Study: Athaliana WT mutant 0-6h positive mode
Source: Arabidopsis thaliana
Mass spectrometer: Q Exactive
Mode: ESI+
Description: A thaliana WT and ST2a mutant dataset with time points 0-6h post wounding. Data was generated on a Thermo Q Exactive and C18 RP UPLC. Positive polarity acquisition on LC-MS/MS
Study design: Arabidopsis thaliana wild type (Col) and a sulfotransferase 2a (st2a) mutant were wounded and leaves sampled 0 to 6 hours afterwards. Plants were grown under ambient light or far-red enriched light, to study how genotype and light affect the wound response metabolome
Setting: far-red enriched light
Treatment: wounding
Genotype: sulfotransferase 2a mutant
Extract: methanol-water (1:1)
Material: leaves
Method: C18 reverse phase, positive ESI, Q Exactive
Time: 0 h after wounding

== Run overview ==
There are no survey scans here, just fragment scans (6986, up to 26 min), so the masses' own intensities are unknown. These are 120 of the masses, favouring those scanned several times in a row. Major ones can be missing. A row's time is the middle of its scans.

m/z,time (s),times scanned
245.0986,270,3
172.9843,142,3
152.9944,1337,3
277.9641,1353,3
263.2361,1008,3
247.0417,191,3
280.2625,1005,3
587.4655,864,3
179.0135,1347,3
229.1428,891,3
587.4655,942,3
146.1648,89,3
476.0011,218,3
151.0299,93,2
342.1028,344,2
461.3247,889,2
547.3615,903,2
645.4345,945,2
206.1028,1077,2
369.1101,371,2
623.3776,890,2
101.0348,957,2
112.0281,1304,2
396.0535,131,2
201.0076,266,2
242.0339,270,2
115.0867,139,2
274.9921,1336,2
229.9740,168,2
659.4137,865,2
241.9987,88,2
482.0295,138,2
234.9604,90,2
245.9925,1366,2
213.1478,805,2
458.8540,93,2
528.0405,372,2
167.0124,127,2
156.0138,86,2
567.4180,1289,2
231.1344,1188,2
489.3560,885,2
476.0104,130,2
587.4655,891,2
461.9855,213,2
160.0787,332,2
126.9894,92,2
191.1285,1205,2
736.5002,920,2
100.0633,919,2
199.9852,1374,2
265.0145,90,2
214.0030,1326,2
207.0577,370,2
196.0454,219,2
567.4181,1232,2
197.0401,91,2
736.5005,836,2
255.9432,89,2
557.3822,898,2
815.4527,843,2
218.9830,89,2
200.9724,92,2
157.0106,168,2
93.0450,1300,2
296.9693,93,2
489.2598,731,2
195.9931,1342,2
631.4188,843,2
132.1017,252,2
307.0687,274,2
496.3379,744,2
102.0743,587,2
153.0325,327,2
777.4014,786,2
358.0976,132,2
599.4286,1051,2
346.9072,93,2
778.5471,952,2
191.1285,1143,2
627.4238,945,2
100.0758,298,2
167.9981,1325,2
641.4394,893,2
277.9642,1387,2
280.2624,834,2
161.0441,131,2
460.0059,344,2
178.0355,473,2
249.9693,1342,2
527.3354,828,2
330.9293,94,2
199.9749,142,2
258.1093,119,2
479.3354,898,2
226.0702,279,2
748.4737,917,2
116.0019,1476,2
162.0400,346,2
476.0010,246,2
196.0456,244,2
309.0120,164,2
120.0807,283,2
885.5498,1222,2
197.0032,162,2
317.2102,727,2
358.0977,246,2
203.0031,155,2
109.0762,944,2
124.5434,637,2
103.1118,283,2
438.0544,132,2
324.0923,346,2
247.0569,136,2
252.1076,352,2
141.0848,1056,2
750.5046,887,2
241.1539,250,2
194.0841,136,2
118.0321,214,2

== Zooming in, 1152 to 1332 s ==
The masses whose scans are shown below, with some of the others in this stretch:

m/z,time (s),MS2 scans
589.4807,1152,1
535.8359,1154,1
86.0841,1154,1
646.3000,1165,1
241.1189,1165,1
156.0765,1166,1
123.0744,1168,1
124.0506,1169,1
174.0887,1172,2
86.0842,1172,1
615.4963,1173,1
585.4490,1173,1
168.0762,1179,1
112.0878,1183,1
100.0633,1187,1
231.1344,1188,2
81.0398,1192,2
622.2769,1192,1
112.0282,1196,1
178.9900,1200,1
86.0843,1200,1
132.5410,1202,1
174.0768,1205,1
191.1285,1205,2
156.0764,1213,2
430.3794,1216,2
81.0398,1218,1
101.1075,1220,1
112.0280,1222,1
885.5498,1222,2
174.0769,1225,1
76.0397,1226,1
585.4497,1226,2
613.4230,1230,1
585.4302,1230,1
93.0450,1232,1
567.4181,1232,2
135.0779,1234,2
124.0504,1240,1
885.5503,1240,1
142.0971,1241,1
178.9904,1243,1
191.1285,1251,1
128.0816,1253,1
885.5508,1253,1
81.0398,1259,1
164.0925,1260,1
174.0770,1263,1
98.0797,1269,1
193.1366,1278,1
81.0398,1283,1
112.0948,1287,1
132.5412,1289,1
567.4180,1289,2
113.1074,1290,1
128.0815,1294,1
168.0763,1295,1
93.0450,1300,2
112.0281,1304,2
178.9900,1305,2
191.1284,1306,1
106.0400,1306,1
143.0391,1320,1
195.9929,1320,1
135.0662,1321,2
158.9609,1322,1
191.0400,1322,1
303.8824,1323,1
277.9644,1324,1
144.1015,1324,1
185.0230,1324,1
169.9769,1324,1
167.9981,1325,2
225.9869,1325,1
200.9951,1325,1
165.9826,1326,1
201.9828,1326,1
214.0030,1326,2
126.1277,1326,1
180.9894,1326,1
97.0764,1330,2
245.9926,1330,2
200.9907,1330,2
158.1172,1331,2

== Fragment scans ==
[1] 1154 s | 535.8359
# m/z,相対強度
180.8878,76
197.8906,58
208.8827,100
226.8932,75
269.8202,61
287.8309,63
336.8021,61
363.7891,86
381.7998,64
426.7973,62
Reads as inorganic or metal-containing ion. Estimated probability 0.80.

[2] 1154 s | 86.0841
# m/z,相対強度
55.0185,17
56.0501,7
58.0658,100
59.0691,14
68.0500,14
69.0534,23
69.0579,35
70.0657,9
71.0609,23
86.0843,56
Precursor loses NH3 to 69.0579. Fragments with one fitting formula: 71.0609 C3H7N2+, 70.0657 C4H8N+, 58.0658 C3H8N+, 56.0501 C3H6N+. No formula scored well. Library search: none.

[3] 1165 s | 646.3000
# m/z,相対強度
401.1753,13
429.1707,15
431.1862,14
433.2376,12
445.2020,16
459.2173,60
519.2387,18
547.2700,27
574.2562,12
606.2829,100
Ranked ion formulas (unconfirmed): C37H44NO9+, score 0.41. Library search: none.

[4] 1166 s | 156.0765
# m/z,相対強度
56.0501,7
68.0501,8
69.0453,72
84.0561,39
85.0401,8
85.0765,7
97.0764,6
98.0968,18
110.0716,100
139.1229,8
Ion C6H10N3O2+, likely [M+H]+ of C6H9N3O2; structure open. Estimated probability 0.88.
Peaks: m/z 110.0716 C5H8N3+; m/z 97.0764 C5H9N2+; m/z 85.0765 C4H9N2+; m/z 85.0401 C3H5N2O+; m/z 84.0561 C3H6N3+; m/z 69.0453 C3H5N2+; m/z 68.0501 C4H6N+; m/z 56.0501 C3H6N+
Ranked candidates for C6H9N3O2 [M+H]+: histidine, NC(Cc1c[nH]cn1)C(=O)O (14%); 3-(1-Pyrazolyl)-alanine, NC(Cn1cccn1)C(=O)O (7%); 2-(pyrazol-1-ylamino)propanoic acid, CC(Nn1cccn1)C(=O)O (7%); something else (72%)

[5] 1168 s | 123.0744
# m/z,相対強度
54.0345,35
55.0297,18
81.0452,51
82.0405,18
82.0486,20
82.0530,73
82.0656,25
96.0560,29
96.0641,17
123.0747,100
Ion formula probably C6H8N3+. The selected precursor is its M+1 isotope peak. Estimated probability 0.90.

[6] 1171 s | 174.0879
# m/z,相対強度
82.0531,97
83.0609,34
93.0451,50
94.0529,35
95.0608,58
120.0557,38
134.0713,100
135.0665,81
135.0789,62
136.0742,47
Fragments with one fitting formula: 95.0608 C5H7N2+, 83.0609 C4H7N2+. No formula scored well. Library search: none.

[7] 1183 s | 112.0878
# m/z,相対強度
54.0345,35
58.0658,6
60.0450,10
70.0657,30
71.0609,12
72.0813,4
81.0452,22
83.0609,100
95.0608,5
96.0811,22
Ion C5H10N3+, likely [M+H]+ of C5H9N3; structure open. Estimated probability 0.76.
Peaks: m/z 95.0608 C5H7N2+; m/z 83.0609 C4H7N2+; m/z 81.0452 C4H5N2+; m/z 72.0813 C4H10N+; m/z 71.0609 C3H7N2+; m/z 70.0657 C4H8N+; m/z 58.0658 C3H8N+; m/z 54.0345 C3H4N+
Ranked candidates for C5H9N3 [M+H]+: Betazole, NCCc1ccn[nH]1 (21%); N-methyl-1,2-dihydropyrimidin-6-amine, CNC1=CC=NCN1 (3%); something else (76%)

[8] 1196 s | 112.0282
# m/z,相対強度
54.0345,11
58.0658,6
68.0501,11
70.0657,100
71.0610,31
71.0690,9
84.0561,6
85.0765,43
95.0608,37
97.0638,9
Fragments with one fitting formula: 54.0345 C3H4N+. No formula scored well. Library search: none.

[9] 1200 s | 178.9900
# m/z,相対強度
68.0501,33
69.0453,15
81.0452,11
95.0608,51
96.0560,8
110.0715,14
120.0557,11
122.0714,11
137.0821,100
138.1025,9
No formula scored well. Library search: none.

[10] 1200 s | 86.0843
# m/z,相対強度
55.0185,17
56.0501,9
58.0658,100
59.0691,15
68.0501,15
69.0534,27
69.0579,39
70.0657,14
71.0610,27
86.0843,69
Precursor loses NH3 to 69.0579. Fragments with one fitting formula: 71.0610 C3H7N2+, 70.0657 C4H8N+, 58.0658 C3H8N+, 56.0501 C3H6N+. No formula scored well. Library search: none.

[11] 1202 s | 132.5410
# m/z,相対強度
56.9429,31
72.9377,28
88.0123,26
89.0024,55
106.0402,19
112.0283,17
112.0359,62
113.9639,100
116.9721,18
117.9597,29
No formula scored well. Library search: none.

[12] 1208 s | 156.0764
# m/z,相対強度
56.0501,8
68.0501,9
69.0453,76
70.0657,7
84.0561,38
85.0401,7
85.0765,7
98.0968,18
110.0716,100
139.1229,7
Ion C6H10N3O2+, likely [M+H]+ of C6H9N3O2; structure open. Estimated probability 0.88.
Peaks: m/z 110.0716 C5H8N3+; m/z 85.0765 C4H9N2+; m/z 85.0401 C3H5N2O+; m/z 84.0561 C3H6N3+; m/z 70.0657 C4H8N+; m/z 69.0453 C3H5N2+; m/z 68.0501 C4H6N+; m/z 56.0501 C3H6N+
Ranked candidates for C6H9N3O2 [M+H]+: histidine, NC(Cc1c[nH]cn1)C(=O)O (14%); 3-(1-Pyrazolyl)-alanine, NC(Cn1cccn1)C(=O)O (7%); 2-(pyrazol-1-ylamino)propanoic acid, CC(Nn1cccn1)C(=O)O (7%); something else (72%)

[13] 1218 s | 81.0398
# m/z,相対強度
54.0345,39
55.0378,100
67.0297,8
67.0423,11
No formula scored well. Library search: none.

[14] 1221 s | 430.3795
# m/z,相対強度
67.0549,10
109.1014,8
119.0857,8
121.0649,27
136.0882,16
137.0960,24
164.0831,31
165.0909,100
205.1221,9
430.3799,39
Fragments with one fitting formula: 121.0649 C8H9O+, 119.0857 C9H11+, 109.1014 C8H13+, 67.0549 C5H7+. No formula scored well. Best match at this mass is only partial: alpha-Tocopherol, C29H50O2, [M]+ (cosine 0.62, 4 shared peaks).

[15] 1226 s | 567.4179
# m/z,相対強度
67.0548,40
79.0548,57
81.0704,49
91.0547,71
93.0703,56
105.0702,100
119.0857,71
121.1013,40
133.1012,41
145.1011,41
Ion formula probably C40H55O2+. Estimated probability 0.81. Class: Prenol lipids.
Peaks: m/z 145.1011 C11H13+; m/z 133.1012 C10H13+; m/z 121.1013 C9H13+; m/z 119.0857 C9H11+; m/z 105.0702 C8H9+; m/z 93.0703 C7H9+; m/z 91.0547 C7H7+; m/z 81.0704 C6H9+; m/z 79.0548 C6H7+; m/z 67.0548 C5H7+

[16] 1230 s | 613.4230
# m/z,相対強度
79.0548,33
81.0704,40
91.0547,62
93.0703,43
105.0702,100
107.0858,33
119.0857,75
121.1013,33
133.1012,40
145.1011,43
Ion formula probably C41H57O4+. Estimated probability 0.72.
Peaks: m/z 145.1011 C11H13+; m/z 133.1012 C10H13+; m/z 121.1013 C9H13+; m/z 119.0857 C9H11+; m/z 107.0858 C8H11+; m/z 105.0702 C8H9+; m/z 93.0703 C7H9+; m/z 91.0547 C7H7+; m/z 81.0704 C6H9+; m/z 79.0548 C6H7+

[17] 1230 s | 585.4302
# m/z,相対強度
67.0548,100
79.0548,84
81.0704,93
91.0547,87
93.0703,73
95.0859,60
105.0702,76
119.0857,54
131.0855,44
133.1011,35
Ion C40H57O3+, likely [M+H]+ of C40H56O3; structure open. Estimated probability 0.82.
Peaks: m/z 133.1011 C10H13+; m/z 131.0855 C10H11+; m/z 119.0857 C9H11+; m/z 105.0702 C8H9+; m/z 95.0859 C7H11+; m/z 93.0703 C7H9+; m/z 91.0547 C7H7+; m/z 81.0704 C6H9+; m/z 79.0548 C6H7+; m/z 67.0548 C5H7+

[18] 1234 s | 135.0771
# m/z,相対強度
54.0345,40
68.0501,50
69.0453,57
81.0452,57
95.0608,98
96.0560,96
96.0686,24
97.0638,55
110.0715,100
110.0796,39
Precursor loses 3 H2O to 81.0452. Fragments with one fitting formula: 69.0453 C3H5N2+, 68.0501 C4H6N+. No formula scored well. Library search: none.

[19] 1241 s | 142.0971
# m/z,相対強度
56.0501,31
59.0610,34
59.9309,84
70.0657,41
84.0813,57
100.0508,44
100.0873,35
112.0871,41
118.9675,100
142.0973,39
Composition C6H12N3O+; not identified further. Estimated probability 0.93.
Peaks: m/z 142.0973 C6H12N3O+ precursor; m/z 112.0871 C5H10N3+; m/z 100.0873 C4H10N3+; m/z 100.0508 C3H6N3O+; m/z 84.0813 C5H10N+; m/z 70.0657 C4H8N+; m/z 59.0610 C2H7N2+; m/z 56.0501 C3H6N+

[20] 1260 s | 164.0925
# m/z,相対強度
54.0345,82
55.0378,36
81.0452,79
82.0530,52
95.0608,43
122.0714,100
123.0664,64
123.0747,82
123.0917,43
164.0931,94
Fragments with one fitting formula: 123.0917 C7H11N2+, 122.0714 C6H8N3+, 95.0608 C5H7N2+, 81.0452 C4H5N2+. No formula scored well. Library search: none.

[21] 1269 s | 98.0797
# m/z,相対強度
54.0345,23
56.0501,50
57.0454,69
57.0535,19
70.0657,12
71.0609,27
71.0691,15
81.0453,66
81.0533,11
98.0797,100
Precursor loses NH3 to 81.0533, HCN to 71.0691. No formula scored well. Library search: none.

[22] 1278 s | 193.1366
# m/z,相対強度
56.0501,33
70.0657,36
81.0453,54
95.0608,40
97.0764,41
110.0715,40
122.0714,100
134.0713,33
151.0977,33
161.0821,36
No formula scored well. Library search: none.

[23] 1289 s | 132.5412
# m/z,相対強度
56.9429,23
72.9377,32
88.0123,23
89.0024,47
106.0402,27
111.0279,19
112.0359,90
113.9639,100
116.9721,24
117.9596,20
No formula scored well. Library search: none.

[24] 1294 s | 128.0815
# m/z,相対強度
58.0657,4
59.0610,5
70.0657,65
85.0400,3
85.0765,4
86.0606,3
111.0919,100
Ion formula probably C5H10N3O+. Some main peaks are unassigned, so the spectrum may be mixed.

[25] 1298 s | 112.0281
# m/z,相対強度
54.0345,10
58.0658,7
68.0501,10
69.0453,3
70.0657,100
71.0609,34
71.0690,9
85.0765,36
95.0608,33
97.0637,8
Fragments with one fitting formula: 54.0345 C3H4N+. No formula scored well. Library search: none.

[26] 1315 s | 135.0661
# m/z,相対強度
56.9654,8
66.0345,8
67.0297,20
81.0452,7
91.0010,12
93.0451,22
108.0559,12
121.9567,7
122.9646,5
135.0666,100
Ion C6H7N4+, likely [M+H]+ of C6H6N4; structure open. Estimated probability 0.84.
Peaks: m/z 135.0666 C6H7N4+ precursor; m/z 108.0559 C5H6N3+; m/z 93.0451 C5H5N2+; m/z 81.0452 C4H5N2+; m/z 67.0297 C3H3N2+; m/z 66.0345 C4H4N+
Ranked candidates for C6H6N4 [M+H]+: 6-Methylpurine, Cc1ncnc2nc[nH]c12 (26%); 2-methyl-8H-purine, Cc1ncc2c(n1)=NCN=2 (9%); [1,2,4]triazolo[4,3-a]pyridin-3-amine, Nc1nnc2ccccn12 (8%); something else (57%)

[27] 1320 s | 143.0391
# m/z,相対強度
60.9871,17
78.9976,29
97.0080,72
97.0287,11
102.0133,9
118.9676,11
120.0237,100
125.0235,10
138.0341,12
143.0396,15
No formula scored well. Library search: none.

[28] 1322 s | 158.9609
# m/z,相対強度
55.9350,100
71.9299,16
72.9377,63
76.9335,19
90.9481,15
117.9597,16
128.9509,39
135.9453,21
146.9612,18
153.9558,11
Reads as inorganic or metal-containing ion. Estimated probability 0.80.

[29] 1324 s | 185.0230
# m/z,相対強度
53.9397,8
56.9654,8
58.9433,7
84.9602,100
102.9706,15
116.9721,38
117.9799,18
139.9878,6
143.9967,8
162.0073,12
Reads as inorganic or metal-containing ion. Estimated probability 0.80.

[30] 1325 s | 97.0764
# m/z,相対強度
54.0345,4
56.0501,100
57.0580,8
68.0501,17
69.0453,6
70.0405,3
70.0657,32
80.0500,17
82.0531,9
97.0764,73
Precursor loses NH3 to 80.0500, HCN to 70.0657. Fragments with one fitting formula: 80.0500 C5H6N+, 70.0657 C4H8N+, 69.0453 C3H5N2+, 68.0501 C4H6N+, 56.0501 C3H6N+. Possible markers: 70.0657 (proline immonium). No formula scored well. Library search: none.

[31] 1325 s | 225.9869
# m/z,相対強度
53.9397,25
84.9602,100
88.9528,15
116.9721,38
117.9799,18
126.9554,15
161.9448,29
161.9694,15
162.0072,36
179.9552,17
Reads as inorganic or metal-containing ion. Estimated probability 0.80.

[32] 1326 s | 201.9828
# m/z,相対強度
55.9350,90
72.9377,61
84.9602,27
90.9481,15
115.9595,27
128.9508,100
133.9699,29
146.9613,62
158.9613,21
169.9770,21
Reads as inorganic or metal-containing ion. Estimated probability 0.80.

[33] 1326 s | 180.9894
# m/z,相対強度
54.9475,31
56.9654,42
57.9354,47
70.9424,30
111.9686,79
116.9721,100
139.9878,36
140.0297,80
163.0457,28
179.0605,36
Reads as inorganic or metal-containing ion. Estimated probability 0.80.

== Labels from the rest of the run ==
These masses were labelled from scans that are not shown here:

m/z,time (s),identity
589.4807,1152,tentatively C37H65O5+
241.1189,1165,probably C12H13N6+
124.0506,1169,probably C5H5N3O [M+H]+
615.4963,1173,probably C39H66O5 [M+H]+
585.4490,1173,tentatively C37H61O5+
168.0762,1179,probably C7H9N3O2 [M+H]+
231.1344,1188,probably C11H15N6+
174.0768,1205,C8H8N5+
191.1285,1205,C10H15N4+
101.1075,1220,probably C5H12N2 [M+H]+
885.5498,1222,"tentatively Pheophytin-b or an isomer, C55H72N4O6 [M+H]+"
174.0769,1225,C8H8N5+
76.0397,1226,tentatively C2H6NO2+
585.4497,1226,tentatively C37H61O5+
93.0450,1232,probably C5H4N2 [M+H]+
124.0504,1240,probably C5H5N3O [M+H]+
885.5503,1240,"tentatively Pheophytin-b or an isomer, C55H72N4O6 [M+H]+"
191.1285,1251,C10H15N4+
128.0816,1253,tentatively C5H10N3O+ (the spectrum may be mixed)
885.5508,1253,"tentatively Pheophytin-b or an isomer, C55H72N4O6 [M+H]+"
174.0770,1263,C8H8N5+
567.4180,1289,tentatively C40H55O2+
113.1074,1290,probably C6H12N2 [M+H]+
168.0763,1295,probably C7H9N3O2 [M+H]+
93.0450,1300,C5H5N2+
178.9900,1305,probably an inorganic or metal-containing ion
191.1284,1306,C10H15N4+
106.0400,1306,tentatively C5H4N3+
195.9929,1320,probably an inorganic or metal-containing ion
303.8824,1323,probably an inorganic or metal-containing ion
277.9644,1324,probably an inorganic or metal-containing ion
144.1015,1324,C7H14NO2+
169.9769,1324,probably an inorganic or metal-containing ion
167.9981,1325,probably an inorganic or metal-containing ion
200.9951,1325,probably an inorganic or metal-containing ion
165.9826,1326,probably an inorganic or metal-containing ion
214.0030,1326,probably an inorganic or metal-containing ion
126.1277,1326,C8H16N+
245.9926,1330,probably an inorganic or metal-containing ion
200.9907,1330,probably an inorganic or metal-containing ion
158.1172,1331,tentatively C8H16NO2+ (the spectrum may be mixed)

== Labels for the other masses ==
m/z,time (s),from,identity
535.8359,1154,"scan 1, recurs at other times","probably an inorganic or metal-containing ion (perhaps background, or a peak's tail)"
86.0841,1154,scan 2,not assigned
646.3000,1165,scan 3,not assigned
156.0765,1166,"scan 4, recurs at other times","probably C6H9N3O2 [M+H]+ (perhaps background, or a peak's tail)"
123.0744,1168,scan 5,perhaps an isotope peak of C6H8N3+
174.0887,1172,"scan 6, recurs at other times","not assigned (perhaps background, or a peak's tail)"
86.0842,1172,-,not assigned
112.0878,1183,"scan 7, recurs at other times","probably C5H9N3 [M+H]+ (perhaps background, or a peak's tail)"
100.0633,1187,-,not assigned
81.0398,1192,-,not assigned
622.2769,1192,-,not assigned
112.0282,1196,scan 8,not assigned
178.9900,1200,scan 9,not assigned
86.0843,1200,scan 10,not assigned
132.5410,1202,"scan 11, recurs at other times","not assigned (perhaps background, or a peak's tail)"
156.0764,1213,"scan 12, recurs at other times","probably C6H9N3O2 [M+H]+ (perhaps background, or a peak's tail)"
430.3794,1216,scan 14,not assigned
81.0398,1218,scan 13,not assigned
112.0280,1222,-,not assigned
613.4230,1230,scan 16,tentatively C41H57O4+
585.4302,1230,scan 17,probably C40H56O3 [M+H]+
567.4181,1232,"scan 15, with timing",probably [M+H-H2O]+ of the molecule that gives 585.4302 (C40H56O3)
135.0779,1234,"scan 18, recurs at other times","not assigned (perhaps background, or a peak's tail)"
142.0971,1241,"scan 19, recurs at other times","C6H12N3O+ (perhaps background, or a peak's tail)"
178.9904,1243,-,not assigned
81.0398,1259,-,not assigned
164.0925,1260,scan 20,not assigned
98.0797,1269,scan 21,not assigned
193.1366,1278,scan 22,not assigned
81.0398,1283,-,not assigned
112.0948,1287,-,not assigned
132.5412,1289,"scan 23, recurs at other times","not assigned (perhaps background, or a peak's tail)"
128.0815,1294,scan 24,tentatively C5H10N3O+ (the spectrum may be mixed)
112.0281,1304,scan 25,not assigned
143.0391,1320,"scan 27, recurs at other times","not assigned (perhaps background, or a peak's tail)"
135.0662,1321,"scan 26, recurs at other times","probably C6H6N4 [M+H]+ (perhaps background, or a peak's tail)"
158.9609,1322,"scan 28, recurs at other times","probably an inorganic or metal-containing ion (perhaps background, or a peak's tail)"
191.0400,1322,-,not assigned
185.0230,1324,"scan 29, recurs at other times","probably an inorganic or metal-containing ion (perhaps background, or a peak's tail)"
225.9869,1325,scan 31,probably an inorganic or metal-containing ion
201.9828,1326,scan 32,probably an inorganic or metal-containing ion
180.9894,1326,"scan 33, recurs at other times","probably an inorganic or metal-containing ion (perhaps background, or a peak's tail)"
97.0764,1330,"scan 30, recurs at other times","not assigned (perhaps background, or a peak's tail)"

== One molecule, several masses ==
- At 1230 s, 2 masses probably come from one molecule, C40H56O3: 585.4302 [M+H]+ and 567.4181 [M+H-H2O]+.